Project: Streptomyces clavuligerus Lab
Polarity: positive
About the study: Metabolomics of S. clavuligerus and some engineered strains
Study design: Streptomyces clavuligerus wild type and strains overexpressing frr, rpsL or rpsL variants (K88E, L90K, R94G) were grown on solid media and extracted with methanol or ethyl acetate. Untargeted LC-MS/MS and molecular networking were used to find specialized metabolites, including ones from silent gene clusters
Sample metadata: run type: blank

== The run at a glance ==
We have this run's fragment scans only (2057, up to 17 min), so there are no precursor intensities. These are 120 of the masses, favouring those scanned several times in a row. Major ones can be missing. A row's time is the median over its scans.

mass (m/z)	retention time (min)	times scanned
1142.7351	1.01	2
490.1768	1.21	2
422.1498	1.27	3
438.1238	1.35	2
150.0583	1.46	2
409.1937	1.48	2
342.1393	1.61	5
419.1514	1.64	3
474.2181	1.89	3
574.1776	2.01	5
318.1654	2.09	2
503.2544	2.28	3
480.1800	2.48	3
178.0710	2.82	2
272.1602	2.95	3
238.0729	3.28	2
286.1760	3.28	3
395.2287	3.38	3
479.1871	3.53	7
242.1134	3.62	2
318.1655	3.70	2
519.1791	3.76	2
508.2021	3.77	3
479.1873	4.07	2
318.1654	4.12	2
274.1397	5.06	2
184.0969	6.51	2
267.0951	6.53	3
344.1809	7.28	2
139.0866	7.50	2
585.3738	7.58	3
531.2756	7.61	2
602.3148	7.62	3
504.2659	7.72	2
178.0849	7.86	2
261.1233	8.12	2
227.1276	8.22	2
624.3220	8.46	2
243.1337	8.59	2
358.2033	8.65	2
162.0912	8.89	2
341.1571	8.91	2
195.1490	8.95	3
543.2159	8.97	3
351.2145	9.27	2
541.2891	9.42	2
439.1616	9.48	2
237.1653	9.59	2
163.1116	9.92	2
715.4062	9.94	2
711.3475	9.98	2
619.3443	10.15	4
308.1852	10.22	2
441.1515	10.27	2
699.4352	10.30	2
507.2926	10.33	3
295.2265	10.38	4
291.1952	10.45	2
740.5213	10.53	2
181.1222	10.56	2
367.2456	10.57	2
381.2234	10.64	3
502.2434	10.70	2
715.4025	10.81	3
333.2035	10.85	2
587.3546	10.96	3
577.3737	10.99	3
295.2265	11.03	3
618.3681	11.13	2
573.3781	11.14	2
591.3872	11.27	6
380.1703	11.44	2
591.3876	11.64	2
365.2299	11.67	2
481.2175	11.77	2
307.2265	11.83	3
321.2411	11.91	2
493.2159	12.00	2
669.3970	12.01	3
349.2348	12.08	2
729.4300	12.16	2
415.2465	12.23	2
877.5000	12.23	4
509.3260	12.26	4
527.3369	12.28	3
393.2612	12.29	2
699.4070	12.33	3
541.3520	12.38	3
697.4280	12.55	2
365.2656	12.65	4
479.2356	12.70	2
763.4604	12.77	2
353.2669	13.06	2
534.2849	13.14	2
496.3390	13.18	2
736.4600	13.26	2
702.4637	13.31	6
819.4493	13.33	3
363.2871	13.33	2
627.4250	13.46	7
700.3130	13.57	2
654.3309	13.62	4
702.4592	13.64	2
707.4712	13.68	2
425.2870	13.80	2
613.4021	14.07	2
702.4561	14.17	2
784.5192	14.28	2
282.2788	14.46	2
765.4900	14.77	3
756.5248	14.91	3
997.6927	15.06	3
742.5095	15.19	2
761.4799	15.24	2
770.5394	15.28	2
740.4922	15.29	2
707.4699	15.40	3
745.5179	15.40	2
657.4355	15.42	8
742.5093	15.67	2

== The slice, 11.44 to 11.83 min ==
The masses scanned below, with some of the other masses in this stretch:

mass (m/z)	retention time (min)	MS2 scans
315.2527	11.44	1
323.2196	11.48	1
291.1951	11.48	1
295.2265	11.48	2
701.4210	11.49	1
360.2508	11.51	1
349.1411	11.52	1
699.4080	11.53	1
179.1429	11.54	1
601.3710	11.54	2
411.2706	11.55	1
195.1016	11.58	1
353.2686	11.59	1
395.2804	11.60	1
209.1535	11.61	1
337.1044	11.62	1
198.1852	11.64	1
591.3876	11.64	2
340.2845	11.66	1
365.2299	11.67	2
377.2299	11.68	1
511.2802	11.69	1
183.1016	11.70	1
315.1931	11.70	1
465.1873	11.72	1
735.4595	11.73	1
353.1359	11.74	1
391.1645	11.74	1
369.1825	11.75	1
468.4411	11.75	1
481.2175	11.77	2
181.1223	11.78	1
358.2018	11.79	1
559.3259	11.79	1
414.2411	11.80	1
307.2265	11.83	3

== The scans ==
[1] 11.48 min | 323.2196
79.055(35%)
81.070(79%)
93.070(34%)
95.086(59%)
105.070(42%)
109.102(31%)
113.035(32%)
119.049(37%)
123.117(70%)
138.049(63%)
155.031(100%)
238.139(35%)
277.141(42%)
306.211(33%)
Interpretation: Small ions: 123.117 C9H15+, 105.070 C8H9+, 95.086 C7H11+, 81.070 C6H9+, 79.055 C6H7+. Formula: undetermined. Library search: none.

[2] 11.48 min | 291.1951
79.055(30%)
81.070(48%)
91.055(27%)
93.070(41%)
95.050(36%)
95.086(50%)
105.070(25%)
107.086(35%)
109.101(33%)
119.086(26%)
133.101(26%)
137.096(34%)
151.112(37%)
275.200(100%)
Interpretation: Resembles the [M+H-2H2O]+ spectrum of FA 18:2;O3 (m/z 293.2111); the precursor differs by -H2. That gives C18H27O3+. The link is tentative.

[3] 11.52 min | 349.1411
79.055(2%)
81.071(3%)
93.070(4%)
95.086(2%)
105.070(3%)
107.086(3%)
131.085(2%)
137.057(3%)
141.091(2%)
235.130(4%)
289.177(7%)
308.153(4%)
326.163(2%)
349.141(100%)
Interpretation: Small ions: 131.085 C10H11+, 107.086 C8H11+, 105.070 C8H9+, 93.070 C7H9+, 81.071 C6H9+. Formula: undetermined. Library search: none.

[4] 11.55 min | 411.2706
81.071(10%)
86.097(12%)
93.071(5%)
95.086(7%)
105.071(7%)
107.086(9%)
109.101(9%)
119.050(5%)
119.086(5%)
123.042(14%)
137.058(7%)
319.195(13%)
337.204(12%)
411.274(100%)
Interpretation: Small ions: 109.101 C8H13+, 107.086 C8H11+, 95.086 C7H11+, 86.097 C5H12N+, 81.071 C6H9+. Formula: undetermined. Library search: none.

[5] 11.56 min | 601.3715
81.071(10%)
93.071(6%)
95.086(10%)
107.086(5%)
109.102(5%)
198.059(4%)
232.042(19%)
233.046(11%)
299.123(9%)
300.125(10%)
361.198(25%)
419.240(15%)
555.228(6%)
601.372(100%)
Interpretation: Ion C33H54NaO8+, likely [M+Na]+ of C33H54O8; structure open. Estimated probability 0.86.

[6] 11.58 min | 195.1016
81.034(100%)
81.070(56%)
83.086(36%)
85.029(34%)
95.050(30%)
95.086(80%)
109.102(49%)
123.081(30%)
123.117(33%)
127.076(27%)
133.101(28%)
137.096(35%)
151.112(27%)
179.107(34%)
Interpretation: The ion is C11H15O3+. Estimated probability 1.00.

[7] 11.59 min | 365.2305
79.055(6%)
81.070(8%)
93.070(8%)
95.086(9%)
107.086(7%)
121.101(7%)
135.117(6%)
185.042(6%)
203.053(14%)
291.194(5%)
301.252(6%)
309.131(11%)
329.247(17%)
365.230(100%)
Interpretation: Small ions: 121.101 C9H13+, 107.086 C8H11+, 95.086 C7H11+, 93.070 C7H9+, 81.070 C6H9+. Formula: undetermined. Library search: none.

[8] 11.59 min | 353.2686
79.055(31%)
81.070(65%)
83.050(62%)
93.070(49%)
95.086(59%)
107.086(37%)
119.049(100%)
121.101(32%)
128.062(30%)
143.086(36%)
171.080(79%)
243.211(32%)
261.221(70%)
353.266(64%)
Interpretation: Formula only (level 4): C21H36O4, [M+H]+.

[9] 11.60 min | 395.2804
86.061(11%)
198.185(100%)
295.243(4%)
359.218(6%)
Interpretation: Small ions: 86.061 C4H8NO+. Tentative formulas, best first: C24H35N4O+, score 0.61. The first would be C24H34N4O as [M+H]+. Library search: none.

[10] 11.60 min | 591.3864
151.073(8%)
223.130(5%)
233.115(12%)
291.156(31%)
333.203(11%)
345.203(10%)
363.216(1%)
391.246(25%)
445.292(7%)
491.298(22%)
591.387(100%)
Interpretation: Ion C32H56NaO8+, likely [M+Na]+ of C32H56O8; structure open. Estimated probability 0.98.

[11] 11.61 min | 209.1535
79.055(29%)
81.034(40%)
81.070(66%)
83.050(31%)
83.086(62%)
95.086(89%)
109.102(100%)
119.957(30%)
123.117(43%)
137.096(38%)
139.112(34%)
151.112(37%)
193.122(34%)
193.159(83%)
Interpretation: Small ions: 123.117 C9H15+, 109.102 C8H13+, 95.086 C7H11+, 83.086 C6H11+, 81.070 C6H9+. Formula: undetermined. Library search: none.

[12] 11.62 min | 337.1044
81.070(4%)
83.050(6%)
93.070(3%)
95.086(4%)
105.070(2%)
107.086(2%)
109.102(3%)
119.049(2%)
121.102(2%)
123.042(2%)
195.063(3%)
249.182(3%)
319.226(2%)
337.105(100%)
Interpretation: Ion formula probably C18H18NaO5+. Estimated probability 0.86.

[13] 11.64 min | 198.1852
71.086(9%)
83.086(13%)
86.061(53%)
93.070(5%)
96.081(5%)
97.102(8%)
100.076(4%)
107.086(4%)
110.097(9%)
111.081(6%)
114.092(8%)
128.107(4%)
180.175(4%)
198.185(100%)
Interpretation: The ion is C12H24NO+. Estimated probability 1.00.

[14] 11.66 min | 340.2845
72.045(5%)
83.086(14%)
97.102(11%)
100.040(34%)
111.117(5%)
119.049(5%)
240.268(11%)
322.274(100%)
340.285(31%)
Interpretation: Ion C20H38NO3+, likely [M+H]+ of C20H37NO3; structure open. Estimated probability 0.89. Likely class: Fatty Acyls.
Candidates for C20H37NO3 [M+H]+, with the chance of each: CCCCCCC=CCCCCCCCCNC(=O)CCC(=O)O (in silico), p=20% | none of these, p=80%

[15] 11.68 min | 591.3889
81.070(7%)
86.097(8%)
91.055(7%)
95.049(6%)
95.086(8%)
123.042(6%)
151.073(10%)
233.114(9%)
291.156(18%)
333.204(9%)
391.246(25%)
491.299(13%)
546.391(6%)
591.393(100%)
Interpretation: Small ions: 95.086 C7H11+, 95.049 C6H7O+, 91.055 C7H7+, 86.097 C5H12N+, 81.070 C6H9+. Formula: undetermined. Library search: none.

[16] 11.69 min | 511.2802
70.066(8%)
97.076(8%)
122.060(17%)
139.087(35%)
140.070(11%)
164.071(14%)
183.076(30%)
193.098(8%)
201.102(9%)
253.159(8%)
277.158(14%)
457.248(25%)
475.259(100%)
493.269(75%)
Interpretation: The ion is C29H39N2O6+. Estimated probability 1.00.

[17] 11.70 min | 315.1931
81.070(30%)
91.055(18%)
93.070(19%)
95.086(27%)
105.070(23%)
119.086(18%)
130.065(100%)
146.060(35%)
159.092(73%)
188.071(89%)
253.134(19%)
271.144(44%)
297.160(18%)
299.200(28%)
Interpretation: Small ions: 105.070 C8H9+, 95.086 C7H11+, 93.070 C7H9+, 91.055 C7H7+, 81.070 C6H9+. Formula: undetermined. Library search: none.

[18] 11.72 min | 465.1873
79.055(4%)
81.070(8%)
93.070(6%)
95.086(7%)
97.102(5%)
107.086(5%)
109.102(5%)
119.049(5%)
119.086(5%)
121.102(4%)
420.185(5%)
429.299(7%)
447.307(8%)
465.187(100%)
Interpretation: Small ions: 119.086 C9H11+, 107.086 C8H11+, 95.086 C7H11+, 93.070 C7H9+, 81.070 C6H9+. Formula: undetermined. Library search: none.

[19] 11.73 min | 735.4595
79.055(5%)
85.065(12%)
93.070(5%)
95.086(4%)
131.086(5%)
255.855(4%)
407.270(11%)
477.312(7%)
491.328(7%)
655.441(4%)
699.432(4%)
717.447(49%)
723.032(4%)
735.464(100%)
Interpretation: Small ions: 131.086 C10H11+, 95.086 C7H11+, 93.070 C7H9+, 85.065 C5H9O+, 79.055 C6H7+. Tentative formulas, best first: C43H63N2O8+, score 0.32. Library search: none.

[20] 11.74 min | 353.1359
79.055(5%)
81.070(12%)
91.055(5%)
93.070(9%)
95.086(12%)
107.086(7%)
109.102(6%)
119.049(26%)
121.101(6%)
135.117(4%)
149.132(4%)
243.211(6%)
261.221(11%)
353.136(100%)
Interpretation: Ion C19H22NaO5+, likely [M+Na]+ of C19H22O5; structure open. Estimated probability 0.84.

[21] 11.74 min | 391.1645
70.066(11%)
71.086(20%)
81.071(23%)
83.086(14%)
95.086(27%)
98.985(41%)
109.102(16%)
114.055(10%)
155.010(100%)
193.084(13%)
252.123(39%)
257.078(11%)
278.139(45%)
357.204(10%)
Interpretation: Small ions: 109.102 C8H13+, 95.086 C7H11+, 83.086 C6H11+, 81.071 C6H9+, 70.066 C4H8N+. Formula: undetermined. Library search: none.

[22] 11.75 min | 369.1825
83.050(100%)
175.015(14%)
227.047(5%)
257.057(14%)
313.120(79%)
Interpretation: Neutral losses: C4H8 to 313.120. Ion formula probably C19H30O5P+. Estimated probability 0.67.
Candidates for C19H29O5P [M+H]+, with the chance of each: CC(C)(C)c1ccc(OP2(=O)OCC3(COC3)CO2)c(C(C)(C)C)c1 (in silico), p=14% | none of these, p=86%

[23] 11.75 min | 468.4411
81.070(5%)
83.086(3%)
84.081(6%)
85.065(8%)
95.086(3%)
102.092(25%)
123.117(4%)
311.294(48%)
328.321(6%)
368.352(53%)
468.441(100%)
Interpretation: Likely CCCCCCCCCCCCCCCCCC(=O)OCCN1C(C)(C)CC(O)CC1(C)C or a close isomer (C29H57NO3, [M+H]+). Estimated probability 0.70.

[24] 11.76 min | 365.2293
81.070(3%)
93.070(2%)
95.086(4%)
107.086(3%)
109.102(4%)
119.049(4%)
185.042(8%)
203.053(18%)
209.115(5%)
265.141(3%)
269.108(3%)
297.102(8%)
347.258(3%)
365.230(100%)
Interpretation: Small ions: 109.102 C8H13+, 107.086 C8H11+, 95.086 C7H11+, 93.070 C7H9+, 81.070 C6H9+. Formula: undetermined. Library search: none.

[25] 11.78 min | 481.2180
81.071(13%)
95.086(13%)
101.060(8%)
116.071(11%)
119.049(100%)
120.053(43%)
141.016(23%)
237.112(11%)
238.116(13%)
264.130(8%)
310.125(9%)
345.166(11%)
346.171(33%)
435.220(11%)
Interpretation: Small ions: 116.071 C5H10NO2+, 101.060 C5H9O2+, 95.086 C7H11+, 81.071 C6H9+. Formula: undetermined. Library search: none.

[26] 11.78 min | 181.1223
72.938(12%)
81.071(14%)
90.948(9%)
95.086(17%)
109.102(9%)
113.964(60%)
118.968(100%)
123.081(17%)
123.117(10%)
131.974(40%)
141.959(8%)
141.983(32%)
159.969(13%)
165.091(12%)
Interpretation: Ion formula probably C11H17O2+. The call may need more than this one scan. Much of the strong signal is not assigned to this ion.

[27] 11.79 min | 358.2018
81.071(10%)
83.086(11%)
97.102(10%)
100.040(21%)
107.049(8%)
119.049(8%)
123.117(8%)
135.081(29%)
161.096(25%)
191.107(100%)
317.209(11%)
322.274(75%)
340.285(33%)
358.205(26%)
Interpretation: The ion is C21H28NO4+. Estimated probability 0.98.

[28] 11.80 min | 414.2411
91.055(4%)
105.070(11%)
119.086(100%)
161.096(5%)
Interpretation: Small ions: 119.086 C9H11+, 105.070 C8H9+. Tentative formulas, best first: C28H32NO2+, score 0.08. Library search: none.

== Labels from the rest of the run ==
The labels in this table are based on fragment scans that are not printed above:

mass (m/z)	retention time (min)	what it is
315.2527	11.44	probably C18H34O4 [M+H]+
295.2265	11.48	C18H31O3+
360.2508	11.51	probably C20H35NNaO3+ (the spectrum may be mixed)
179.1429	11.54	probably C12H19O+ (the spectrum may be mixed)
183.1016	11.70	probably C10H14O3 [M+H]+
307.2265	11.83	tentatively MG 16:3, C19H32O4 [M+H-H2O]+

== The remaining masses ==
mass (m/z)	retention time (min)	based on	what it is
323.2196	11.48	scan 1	no label
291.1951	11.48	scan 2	C18H27O3+
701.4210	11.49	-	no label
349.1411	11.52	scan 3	no label
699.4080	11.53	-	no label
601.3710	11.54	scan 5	probably C33H54O8 [M+Na]+
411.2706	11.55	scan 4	no label
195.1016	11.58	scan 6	C11H15O3+
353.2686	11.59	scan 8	probably C21H36O4 [M+H]+
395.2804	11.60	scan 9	no label
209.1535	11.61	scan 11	no label
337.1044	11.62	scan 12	tentatively C18H18NaO5+
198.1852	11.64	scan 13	C12H24NO+
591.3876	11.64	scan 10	probably C32H56O8 [M+Na]+
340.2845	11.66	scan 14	probably C20H37NO3 [M+H]+
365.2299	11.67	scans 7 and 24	no label
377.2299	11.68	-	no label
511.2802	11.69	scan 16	C29H39N2O6+
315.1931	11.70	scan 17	no label
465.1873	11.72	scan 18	no label
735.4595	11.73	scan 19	no label
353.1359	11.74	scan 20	probably C19H22O5 [M+Na]+
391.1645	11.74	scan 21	no label
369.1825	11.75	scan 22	tentatively C19H30O5P+
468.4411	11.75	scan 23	likely CCCCCCCCCCCCCCCCCC(=O)OCCN1C(C)(C)CC(O)CC1(C)C or an isomer, C29H57NO3 [M+H]+, usually a lab contaminant
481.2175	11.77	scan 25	no label
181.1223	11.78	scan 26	tentatively C11H17O2+ (the spectrum may be mixed)
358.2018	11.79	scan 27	C21H28NO4+
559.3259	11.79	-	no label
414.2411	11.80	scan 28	no label